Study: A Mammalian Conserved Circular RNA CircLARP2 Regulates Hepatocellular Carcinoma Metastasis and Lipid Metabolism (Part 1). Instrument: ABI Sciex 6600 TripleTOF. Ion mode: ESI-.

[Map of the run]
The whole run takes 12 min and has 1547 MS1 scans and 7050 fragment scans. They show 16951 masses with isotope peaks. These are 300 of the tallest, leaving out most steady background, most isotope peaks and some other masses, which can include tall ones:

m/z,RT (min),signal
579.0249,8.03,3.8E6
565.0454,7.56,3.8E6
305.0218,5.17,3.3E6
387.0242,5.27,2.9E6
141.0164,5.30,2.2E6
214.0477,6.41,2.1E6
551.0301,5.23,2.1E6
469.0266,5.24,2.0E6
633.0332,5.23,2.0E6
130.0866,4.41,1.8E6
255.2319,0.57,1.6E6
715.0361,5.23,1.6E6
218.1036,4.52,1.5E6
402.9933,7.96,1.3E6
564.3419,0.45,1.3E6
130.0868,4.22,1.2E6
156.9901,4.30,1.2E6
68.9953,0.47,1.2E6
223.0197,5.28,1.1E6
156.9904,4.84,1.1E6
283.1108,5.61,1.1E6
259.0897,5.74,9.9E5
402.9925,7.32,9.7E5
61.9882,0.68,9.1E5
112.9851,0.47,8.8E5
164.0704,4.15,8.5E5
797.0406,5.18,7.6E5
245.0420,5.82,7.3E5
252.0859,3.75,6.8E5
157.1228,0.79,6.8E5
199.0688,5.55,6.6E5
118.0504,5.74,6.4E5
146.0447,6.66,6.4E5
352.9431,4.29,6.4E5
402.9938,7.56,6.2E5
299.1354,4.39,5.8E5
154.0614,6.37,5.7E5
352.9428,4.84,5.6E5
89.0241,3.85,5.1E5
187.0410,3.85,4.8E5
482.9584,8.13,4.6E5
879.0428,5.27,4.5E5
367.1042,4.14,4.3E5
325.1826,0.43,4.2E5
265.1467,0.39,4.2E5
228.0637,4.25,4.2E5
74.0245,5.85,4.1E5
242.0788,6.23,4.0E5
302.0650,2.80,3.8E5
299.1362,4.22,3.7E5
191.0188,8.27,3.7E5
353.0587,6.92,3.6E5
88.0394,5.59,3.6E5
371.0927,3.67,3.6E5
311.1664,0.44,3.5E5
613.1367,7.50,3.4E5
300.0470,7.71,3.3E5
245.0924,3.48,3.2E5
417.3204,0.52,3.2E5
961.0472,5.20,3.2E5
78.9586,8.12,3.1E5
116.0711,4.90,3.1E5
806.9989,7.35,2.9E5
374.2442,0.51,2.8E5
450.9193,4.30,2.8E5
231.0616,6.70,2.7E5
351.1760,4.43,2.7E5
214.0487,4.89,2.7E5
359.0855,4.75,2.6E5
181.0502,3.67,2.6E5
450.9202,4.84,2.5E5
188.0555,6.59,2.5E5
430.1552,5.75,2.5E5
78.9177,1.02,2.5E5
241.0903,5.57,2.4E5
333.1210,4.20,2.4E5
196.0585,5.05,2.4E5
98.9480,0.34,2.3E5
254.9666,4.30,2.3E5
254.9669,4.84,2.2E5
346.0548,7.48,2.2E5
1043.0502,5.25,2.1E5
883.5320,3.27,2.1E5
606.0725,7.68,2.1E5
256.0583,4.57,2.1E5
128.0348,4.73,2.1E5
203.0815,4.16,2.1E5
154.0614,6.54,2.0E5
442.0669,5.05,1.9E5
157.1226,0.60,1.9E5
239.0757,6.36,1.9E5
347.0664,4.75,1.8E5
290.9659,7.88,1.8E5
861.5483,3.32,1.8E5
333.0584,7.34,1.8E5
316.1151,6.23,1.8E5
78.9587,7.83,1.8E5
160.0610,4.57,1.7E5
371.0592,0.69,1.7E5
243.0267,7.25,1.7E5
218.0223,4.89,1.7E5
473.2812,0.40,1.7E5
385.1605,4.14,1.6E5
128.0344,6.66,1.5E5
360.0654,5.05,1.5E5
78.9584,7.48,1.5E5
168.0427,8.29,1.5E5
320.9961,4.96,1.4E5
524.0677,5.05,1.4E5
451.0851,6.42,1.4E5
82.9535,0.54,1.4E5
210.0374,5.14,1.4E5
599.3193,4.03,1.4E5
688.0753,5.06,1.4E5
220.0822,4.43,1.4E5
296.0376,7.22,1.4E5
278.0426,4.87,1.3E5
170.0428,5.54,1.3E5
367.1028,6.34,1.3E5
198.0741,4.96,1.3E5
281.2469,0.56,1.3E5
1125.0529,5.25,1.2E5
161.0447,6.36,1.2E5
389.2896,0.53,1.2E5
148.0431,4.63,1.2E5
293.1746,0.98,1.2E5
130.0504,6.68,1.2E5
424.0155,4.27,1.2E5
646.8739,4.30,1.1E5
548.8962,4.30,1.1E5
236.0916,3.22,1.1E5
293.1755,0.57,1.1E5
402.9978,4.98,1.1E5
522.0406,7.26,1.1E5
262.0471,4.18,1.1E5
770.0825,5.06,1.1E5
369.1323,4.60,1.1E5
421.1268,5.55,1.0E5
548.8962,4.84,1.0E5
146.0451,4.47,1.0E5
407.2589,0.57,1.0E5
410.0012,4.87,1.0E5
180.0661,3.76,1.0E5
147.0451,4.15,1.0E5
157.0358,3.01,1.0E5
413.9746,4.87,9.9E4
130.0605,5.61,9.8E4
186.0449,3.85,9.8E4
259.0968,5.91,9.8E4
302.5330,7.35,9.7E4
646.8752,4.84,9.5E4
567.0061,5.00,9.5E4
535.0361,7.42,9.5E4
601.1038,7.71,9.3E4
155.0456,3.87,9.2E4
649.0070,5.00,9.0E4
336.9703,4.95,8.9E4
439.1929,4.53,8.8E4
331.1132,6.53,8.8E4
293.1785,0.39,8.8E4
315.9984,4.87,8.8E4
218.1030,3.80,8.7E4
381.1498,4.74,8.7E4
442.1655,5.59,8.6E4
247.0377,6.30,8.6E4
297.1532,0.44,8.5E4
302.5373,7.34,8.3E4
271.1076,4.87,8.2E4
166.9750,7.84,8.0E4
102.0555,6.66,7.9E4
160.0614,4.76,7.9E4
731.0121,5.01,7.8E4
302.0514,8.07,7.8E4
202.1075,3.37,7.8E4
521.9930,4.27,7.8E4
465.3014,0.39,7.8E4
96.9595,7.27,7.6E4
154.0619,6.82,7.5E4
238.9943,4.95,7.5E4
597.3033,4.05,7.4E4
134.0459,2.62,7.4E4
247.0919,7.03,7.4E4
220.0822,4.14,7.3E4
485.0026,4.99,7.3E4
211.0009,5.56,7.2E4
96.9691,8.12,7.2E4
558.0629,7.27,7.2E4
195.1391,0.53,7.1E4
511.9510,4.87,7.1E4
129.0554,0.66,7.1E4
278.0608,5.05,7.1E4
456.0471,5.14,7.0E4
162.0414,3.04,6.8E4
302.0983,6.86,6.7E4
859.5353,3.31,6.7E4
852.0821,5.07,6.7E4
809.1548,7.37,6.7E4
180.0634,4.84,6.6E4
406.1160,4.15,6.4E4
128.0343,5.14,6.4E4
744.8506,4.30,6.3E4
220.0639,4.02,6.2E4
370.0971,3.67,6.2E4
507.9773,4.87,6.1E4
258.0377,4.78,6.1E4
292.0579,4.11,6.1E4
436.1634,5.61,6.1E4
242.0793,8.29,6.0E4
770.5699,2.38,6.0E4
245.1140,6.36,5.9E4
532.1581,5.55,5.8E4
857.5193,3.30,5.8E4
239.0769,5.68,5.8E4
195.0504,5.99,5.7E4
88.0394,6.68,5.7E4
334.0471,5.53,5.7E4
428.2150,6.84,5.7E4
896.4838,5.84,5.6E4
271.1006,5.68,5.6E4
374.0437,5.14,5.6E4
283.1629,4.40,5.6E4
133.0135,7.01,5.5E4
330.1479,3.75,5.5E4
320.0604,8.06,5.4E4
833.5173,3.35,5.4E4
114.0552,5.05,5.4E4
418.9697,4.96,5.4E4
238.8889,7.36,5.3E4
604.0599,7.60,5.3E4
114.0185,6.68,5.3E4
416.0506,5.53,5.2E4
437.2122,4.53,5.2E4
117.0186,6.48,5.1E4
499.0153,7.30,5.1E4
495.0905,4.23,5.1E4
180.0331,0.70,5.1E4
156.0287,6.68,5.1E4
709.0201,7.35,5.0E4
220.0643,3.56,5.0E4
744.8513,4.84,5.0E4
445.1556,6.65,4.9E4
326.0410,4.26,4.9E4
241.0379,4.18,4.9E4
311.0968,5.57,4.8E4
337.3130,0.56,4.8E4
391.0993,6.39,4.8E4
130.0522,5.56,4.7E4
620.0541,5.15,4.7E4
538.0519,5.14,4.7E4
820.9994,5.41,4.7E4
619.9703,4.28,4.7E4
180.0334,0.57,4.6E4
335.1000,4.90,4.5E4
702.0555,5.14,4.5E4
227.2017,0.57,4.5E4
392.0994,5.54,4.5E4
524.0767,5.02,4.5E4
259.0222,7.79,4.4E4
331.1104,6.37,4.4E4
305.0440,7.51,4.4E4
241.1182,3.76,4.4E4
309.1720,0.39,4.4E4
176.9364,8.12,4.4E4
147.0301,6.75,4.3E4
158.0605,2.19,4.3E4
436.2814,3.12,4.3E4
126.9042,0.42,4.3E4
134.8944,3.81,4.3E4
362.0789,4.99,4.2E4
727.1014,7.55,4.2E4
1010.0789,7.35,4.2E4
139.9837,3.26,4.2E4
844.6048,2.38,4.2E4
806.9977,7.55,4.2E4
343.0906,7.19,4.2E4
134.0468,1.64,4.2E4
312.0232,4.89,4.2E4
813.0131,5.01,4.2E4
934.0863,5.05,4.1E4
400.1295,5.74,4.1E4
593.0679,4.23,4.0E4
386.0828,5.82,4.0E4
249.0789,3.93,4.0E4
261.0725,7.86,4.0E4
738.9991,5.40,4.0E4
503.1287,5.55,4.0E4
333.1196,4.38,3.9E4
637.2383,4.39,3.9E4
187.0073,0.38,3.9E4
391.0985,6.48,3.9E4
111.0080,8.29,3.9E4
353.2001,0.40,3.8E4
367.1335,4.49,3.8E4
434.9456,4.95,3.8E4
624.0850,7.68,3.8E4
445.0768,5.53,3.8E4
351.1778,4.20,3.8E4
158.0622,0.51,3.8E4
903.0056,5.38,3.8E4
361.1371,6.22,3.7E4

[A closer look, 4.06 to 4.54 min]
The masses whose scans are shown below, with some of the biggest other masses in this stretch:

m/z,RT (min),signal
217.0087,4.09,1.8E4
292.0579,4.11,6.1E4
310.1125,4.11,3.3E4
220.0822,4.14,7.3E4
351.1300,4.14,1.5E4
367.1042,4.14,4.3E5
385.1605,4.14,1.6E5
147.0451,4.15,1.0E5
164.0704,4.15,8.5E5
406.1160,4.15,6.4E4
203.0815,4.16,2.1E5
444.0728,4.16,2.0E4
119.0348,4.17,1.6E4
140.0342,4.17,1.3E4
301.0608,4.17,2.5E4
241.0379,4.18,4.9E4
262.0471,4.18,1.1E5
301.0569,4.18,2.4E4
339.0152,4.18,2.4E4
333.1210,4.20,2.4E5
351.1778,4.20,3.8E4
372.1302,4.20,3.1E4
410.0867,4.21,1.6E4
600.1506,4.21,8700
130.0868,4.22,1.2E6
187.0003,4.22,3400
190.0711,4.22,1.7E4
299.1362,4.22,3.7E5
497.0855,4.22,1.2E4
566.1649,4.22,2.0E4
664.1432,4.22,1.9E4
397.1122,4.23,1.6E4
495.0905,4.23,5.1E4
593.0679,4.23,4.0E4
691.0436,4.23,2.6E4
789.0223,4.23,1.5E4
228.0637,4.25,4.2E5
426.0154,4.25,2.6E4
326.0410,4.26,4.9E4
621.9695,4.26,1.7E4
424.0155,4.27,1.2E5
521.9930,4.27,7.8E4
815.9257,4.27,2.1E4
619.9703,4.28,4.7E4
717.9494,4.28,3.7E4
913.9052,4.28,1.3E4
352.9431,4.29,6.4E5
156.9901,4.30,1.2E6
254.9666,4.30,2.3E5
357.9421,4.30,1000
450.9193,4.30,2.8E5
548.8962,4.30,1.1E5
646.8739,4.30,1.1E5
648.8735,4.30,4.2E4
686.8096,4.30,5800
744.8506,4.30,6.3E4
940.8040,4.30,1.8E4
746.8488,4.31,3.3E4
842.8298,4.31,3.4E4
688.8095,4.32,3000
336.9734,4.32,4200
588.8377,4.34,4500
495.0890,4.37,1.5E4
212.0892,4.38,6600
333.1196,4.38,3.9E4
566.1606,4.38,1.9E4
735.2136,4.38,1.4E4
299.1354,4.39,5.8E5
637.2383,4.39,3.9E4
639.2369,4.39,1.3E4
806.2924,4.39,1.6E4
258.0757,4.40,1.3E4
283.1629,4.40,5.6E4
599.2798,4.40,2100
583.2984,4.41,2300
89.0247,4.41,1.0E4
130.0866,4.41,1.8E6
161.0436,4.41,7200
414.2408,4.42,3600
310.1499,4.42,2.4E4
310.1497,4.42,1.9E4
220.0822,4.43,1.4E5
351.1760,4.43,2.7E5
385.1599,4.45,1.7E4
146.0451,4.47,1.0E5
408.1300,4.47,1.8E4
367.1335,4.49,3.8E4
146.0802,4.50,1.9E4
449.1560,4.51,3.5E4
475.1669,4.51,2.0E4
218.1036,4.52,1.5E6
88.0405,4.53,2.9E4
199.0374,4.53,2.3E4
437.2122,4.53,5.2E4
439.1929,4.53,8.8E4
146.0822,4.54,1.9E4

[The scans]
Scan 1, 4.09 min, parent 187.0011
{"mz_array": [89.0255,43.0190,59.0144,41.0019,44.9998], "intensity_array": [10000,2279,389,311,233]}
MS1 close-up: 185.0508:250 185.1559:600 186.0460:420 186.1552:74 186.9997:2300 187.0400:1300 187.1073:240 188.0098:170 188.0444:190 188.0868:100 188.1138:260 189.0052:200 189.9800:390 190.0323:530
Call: Composition C8H4NaO4-; not identified further. Another ion of the same compound would help confirm this. Some main peaks are unassigned, so the spectrum may be mixed.

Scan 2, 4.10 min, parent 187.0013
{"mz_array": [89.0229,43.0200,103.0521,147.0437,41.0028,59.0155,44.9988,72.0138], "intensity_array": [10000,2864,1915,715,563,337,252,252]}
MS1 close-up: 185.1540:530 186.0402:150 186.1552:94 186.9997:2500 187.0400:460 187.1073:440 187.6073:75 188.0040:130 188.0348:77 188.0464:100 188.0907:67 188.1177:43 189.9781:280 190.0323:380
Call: Composition C8H4NaO4-; not identified further. Another ion of the same compound would help confirm this. Some main peaks are unassigned, so the spectrum may be mixed.

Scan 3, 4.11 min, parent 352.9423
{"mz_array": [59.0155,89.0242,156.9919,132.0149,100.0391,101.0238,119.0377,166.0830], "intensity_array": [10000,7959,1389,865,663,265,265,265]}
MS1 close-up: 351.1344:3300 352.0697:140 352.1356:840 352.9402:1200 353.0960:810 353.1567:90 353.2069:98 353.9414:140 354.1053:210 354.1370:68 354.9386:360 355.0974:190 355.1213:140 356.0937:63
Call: Likely salt cluster ion: C6H12O10PK2-. A better scan would help confirm this.

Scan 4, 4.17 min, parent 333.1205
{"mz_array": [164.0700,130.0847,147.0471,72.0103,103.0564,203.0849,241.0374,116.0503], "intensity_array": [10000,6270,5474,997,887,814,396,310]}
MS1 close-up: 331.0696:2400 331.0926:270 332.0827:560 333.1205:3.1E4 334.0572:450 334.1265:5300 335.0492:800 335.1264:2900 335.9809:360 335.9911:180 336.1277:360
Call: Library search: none. No formula scored well. Fragments with one fitting formula: 103.0564 C8H7-, 72.0103 C2H2NO2-.

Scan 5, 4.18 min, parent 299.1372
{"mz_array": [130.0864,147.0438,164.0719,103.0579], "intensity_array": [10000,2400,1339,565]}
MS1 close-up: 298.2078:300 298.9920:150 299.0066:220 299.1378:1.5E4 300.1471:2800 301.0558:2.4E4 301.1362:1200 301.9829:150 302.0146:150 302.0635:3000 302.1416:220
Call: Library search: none. Candidate ion formulas, none certain: C17H19N2O3-, score 0.11.

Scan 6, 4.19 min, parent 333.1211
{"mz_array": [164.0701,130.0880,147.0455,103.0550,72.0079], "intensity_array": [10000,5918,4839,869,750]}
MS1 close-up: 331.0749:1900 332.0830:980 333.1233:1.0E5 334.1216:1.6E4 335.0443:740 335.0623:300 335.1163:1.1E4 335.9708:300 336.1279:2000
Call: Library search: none. Candidate ion formulas, none certain: C13H22N2O6P-, score 0.31. Fragments with one fitting formula: 72.0079 C2H2NO2-.

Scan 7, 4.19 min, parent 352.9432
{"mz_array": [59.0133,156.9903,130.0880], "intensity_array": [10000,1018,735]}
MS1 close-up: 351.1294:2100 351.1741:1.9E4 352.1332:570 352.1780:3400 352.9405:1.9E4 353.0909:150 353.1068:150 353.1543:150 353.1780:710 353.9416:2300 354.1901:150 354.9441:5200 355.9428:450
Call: Likely salt cluster ion: C6H12O10PK2-.

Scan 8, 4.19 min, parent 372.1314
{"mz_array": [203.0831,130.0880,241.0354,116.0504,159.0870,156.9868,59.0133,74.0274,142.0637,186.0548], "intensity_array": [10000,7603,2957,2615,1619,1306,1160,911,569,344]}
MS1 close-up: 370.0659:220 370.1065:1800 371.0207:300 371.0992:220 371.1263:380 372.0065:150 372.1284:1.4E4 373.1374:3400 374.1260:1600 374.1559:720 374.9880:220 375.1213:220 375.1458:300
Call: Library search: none. No formula scored well. Fragments with one fitting formula: 116.0504 C8H6N-, 59.0133 C2H3O2-.

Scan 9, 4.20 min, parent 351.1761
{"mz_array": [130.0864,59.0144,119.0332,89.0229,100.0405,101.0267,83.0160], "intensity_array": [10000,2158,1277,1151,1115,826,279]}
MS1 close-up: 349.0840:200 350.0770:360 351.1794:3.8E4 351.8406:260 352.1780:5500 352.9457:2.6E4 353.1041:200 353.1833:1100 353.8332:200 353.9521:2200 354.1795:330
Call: Tentative composition C14H27N2O8-.
Annotated peaks: 130.0864 = C6H12NO2-; 100.0405 = C4H6NO2-; 89.0229 = C3H5O3-; 59.0144 = C2H3O2-

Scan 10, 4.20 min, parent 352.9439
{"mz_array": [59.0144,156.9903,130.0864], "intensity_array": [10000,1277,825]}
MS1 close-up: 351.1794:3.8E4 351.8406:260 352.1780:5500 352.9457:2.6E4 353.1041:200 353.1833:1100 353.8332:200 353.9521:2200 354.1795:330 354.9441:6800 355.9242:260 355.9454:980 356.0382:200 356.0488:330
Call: Likely salt cluster ion: C6H12O10PK2-.

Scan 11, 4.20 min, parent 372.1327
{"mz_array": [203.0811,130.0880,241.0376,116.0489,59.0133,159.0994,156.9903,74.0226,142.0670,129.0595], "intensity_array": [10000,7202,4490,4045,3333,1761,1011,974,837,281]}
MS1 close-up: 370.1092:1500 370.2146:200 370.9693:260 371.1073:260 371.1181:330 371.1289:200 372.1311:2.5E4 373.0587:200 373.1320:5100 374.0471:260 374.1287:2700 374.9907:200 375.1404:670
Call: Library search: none. No formula scored well. Fragments with one fitting formula: 142.0670 C10H8N-, 59.0133 C2H3O2-.

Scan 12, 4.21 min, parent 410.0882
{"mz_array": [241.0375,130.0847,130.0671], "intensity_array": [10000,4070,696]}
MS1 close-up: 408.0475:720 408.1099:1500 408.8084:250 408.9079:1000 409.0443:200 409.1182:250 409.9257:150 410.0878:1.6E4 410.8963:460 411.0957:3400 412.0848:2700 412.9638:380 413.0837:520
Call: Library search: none. No formula scored well. Fragments with one fitting formula: 130.0671 C9H8N-.

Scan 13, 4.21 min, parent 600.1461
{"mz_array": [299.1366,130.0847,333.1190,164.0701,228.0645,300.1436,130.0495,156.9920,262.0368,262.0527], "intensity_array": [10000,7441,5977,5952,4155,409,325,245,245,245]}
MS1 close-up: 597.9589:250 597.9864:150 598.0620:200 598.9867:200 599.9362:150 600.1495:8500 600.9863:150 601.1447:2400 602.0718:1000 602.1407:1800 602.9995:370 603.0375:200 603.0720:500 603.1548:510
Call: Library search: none. No formula scored well.

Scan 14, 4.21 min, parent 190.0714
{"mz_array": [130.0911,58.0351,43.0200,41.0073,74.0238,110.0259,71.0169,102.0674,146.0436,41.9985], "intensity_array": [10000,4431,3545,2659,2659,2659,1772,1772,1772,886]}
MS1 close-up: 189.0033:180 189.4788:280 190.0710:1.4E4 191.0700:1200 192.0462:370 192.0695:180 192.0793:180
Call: Ion C7H12NO5-, likely [M-H]- of C7H13NO5; structure open. Some main peaks are unassigned, so the spectrum may be mixed.

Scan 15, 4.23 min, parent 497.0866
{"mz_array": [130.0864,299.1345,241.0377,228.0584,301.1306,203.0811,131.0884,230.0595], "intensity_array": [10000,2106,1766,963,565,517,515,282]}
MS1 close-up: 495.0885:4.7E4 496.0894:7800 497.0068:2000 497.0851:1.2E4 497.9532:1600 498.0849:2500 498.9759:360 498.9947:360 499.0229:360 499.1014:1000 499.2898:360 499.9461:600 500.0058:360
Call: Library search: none. Candidate ion formulas, none certain: C20H21N2O11S-, score 0.32.

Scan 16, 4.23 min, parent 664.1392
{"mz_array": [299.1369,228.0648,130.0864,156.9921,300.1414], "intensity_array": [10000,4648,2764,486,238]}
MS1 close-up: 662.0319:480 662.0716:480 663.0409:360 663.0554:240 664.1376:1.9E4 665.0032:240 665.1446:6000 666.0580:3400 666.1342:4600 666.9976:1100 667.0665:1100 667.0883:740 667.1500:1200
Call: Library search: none. Candidate ion formulas, none certain: C36H27NO10P-, score 0.26.

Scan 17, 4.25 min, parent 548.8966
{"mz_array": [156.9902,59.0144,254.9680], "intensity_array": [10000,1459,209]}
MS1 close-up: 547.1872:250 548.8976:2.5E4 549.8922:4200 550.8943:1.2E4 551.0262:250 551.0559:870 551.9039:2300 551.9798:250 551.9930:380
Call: Likely salt cluster ion: C6H8O14F6P2Na3-.

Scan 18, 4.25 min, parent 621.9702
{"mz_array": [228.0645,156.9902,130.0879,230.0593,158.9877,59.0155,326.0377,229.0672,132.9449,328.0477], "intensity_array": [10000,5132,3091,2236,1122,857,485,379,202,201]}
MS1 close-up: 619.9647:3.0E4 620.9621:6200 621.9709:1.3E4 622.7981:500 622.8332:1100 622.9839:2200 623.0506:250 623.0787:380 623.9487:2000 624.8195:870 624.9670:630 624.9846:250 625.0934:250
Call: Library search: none. Candidate ion formulas, none certain: C19H13NO21P-, score 0.08.

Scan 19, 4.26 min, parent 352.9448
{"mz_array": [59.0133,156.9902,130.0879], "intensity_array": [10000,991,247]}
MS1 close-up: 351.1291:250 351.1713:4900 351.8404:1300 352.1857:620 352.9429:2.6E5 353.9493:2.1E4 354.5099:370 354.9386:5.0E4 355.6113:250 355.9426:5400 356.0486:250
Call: Likely salt cluster ion: C6H12O10PK2-.

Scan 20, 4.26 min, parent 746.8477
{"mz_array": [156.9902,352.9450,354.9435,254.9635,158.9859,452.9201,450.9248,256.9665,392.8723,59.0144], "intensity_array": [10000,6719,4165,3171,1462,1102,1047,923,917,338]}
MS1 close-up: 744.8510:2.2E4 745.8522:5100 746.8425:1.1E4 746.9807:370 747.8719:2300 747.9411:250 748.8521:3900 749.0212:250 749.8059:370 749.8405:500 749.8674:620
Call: Likely salt cluster ion: C11H16O22PNa6K2-.

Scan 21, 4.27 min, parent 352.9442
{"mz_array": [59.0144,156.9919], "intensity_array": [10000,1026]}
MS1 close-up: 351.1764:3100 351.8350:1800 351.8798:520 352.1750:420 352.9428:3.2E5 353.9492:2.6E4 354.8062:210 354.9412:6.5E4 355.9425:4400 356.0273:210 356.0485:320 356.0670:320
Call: Likely salt cluster ion: C6H12O10PK2-.

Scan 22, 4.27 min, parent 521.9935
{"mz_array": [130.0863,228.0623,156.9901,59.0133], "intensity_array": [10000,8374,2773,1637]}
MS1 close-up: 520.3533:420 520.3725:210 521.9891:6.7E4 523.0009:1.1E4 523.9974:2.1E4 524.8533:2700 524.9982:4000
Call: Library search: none. Candidate ion formulas, none certain: C16H13NO17P-, score 0.08. Fragments with one fitting formula: 59.0133 C2H3O2-.

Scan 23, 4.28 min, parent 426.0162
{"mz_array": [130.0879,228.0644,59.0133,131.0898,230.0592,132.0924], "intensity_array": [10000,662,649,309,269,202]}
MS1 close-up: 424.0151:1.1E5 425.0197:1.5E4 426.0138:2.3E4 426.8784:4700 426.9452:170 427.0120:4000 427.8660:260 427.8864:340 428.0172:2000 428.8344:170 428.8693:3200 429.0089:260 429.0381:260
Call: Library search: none. Candidate ion formulas, none certain: C13H16NO11S2-, score 0.48. Fragments with one fitting formula: 59.0133 C2H3O2-.

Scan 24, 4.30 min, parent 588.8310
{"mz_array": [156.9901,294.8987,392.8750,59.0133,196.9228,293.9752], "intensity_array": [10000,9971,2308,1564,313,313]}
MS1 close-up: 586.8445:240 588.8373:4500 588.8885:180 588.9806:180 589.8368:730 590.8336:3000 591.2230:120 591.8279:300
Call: Likely salt cluster ion: C8H7O14ClF3Na4K2-.

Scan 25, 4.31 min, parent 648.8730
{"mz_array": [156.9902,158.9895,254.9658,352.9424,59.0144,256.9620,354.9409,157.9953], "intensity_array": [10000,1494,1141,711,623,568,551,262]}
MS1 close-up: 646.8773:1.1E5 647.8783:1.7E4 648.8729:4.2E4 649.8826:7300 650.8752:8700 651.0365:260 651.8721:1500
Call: Likely salt cluster ion: C11H13O18Na6K2-.

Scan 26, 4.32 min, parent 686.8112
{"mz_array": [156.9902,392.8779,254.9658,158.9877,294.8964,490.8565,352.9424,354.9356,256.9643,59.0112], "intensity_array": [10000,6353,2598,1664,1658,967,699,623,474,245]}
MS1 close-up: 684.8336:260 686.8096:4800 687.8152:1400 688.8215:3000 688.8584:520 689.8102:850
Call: Reads as inorganic or metal-containing ion.

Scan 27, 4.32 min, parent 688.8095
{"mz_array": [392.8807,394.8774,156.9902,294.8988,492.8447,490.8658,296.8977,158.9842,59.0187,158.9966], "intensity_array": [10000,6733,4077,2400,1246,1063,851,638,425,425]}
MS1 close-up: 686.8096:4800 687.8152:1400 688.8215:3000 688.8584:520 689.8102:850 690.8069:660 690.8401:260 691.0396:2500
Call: Reads as inorganic or metal-containing ion.

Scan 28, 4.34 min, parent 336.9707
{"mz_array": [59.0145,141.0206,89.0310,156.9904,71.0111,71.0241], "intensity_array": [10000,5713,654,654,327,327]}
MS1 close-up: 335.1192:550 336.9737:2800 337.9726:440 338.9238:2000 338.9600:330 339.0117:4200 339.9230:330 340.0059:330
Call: Likely salt cluster ion: C8H12O8NaK2-.

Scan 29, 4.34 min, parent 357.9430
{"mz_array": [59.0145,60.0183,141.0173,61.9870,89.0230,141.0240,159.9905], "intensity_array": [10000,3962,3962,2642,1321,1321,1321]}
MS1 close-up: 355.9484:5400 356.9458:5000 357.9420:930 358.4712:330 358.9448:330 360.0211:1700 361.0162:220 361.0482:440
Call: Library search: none. No formula scored well. Fragments with one fitting formula: 89.0230 C3H5O3-, 59.0145 C2H3O2-.

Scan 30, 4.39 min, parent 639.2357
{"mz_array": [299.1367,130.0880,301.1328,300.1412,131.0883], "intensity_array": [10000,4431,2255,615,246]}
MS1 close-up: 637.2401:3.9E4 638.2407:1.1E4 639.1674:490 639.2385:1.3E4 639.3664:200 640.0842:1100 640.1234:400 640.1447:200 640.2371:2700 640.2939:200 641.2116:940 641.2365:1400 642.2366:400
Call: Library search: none. Candidate ion formulas, none certain: C24H39N4O16-, score 0.17.

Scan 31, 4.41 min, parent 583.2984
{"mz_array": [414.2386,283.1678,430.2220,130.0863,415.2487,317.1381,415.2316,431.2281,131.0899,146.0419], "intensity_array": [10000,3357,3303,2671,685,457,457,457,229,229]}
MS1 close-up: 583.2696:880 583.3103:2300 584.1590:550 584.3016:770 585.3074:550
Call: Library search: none. Candidate ion formulas, none certain: C27H43N4O10-, score 0.08.

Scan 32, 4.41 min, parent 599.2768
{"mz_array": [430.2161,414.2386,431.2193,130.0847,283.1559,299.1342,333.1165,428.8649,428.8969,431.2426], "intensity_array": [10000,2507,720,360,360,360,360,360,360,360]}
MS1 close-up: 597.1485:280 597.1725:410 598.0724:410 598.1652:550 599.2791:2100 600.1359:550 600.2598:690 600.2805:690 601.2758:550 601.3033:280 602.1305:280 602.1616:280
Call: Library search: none. Candidate ion formulas, none certain: C23H43N4O14-, score 0.08.

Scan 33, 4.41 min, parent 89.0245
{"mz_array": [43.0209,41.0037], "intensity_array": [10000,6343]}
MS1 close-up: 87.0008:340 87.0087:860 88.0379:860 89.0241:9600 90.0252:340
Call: Composition C3H5O3-; not identified further. A better scan would help confirm this.

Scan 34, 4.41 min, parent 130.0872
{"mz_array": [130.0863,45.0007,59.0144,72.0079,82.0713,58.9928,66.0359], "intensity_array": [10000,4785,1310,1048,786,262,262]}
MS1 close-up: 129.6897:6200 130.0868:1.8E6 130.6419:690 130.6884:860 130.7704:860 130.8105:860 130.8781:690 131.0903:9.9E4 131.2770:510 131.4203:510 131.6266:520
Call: Composition C6H12NO2-; not identified further.

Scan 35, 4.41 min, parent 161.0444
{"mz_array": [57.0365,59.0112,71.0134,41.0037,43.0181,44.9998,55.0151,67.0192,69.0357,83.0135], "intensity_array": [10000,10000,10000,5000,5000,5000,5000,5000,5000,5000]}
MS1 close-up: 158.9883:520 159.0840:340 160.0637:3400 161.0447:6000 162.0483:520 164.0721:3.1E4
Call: Ion C6H9O5-, likely [M-H]- of C6H10O5; structure open.
Annotated peaks: 83.0135 = C4H3O2-; 71.0134 = C3H3O2-; 69.0357 = C4H5O-; 67.0192 = C4H3O-; 43.0181 = C2H3O-; 41.0037 = C2HO-
Chance of each structure for C6H10O5 [M-H]-: 1,5-Anhydro-fructose, O=C1COC(CO)C(O)C1O (0.05); 3,6-anhydro-galactose, OC1OC2COC(C1O)C2O (0.04); 1-(hydroxymethyl)-2,7-dioxabicyclo[2.2.1]heptane-5,6-diol, OCC12OCC(O1)C(O)C2O (0.04); not listed (0.87)

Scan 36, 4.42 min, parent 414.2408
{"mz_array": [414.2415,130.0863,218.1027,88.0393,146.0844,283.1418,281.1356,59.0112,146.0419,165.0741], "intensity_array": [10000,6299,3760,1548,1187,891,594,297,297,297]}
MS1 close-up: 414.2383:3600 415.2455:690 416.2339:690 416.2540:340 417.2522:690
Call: [M-H]- of C23H33N3O4; a weak lead is CCC(C)C(NC(=O)C1(c2ccccc2)CCN(C(=O)C2CCCN2)CC1)C(=O)O or something close to it. A better scan would help confirm this.
Annotated peaks: 414.2415 = C23H32N3O4- (precursor); 281.1356 = C22H17-; 130.0863 = C6H12NO2-; 88.0393 = C3H6NO2-

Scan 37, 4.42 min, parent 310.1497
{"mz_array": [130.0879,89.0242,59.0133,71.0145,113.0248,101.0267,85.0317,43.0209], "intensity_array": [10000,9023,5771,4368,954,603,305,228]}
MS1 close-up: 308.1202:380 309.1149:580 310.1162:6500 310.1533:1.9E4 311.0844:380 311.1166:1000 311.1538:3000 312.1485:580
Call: Tentative composition C12H24NO8-.
Annotated peaks: 130.0879 = C6H12NO2-; 113.0248 = C5H5O3-; 89.0242 = C3H5O3-; 71.0145 = C3H3O2-; 59.0133 = C2H3O2-

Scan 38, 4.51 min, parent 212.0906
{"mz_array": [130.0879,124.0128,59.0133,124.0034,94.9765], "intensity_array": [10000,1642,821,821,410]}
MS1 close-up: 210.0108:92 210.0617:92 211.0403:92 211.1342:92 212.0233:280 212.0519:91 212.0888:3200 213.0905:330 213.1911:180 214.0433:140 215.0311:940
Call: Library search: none. Candidate ion formulas, none certain: C10H14NO4-, score 0.20. Fragments with one fitting formula: 59.0133 C2H3O2-.

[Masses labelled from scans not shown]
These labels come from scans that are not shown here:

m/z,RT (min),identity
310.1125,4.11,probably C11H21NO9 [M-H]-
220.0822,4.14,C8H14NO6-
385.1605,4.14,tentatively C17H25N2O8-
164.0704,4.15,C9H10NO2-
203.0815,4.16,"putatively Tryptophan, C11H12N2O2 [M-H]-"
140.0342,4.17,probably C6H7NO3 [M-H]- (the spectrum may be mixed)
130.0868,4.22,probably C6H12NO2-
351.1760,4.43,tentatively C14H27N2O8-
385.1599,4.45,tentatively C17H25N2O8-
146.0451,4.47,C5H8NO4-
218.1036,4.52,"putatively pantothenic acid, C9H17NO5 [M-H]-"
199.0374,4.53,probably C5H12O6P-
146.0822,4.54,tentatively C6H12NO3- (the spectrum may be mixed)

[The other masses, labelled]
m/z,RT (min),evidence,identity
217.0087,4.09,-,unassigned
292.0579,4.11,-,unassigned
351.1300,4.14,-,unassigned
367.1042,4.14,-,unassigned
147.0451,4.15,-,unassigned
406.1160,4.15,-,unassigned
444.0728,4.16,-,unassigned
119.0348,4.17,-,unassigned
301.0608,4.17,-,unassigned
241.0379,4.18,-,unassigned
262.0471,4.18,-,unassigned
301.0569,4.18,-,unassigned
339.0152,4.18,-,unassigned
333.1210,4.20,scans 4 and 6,unassigned
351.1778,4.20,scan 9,tentatively C14H27N2O8-
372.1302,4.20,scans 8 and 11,unassigned
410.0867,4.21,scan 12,unassigned
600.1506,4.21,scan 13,unassigned
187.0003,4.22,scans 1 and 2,probably C8H4NaO4- (the spectrum may be mixed)
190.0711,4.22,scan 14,probably C7H13NO5 [M-H]- (the spectrum may be mixed)
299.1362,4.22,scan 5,unassigned
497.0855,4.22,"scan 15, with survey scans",probably an isotope peak of 495.0905
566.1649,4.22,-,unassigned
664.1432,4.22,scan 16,unassigned
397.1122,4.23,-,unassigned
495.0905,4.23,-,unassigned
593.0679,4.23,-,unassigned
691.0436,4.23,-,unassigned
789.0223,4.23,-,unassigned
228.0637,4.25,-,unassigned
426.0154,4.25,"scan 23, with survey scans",probably an isotope peak of 424.0155
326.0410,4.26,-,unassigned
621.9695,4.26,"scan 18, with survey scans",probably an isotope peak of 619.9703
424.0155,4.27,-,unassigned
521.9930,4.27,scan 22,unassigned
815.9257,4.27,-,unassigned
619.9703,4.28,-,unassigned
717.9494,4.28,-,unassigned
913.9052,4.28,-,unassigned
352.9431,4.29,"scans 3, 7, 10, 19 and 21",probably a salt cluster ion
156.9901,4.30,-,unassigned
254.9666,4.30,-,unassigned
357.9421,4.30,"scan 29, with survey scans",probably an isotope peak of 356.9413
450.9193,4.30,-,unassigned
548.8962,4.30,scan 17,probably a salt cluster ion
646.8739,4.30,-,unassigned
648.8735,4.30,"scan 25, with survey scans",probably an isotope peak of 646.8739
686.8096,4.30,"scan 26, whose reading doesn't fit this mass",unassigned
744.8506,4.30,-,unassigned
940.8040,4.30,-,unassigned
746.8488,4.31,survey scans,probably an isotope peak of 744.8506
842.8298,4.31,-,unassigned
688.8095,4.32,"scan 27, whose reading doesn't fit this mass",unassigned
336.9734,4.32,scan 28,probably a salt cluster ion
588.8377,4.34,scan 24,probably a salt cluster ion
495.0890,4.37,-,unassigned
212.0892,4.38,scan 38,unassigned
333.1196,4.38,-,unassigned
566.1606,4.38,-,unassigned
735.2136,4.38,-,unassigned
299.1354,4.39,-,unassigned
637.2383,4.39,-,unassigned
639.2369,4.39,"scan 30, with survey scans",probably an isotope peak of 637.2383
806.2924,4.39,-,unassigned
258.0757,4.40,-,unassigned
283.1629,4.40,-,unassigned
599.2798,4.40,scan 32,unassigned
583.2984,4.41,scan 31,unassigned
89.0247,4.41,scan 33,probably C3H5O3-
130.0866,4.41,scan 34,probably C6H12NO2-
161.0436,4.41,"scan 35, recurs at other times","probably C6H10O5 [M-H]- (perhaps background, or a peak's tail)"
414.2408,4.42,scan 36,"tentatively CCC(C)C(NC(=O)C1(c2ccccc2)CCN(C(=O)C2CCCN2)CC1)C(=O)O or an isomer, C23H33N3O4 [M-H]-"
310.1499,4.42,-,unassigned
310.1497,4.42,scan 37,tentatively C12H24NO8-
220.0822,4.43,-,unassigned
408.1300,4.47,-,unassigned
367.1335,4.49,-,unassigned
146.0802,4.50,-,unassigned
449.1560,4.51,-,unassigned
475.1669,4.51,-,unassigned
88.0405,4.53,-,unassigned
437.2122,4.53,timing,probably [2M-H]- of the molecule that gives 218.1036 (putatively pantothenic acid)
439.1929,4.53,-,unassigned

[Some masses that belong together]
- At 4.52 min, 2 masses probably come from one molecule, putatively pantothenic acid (C9H17NO5): 218.1036 [M-H]- and 437.2122 [2M-H]-.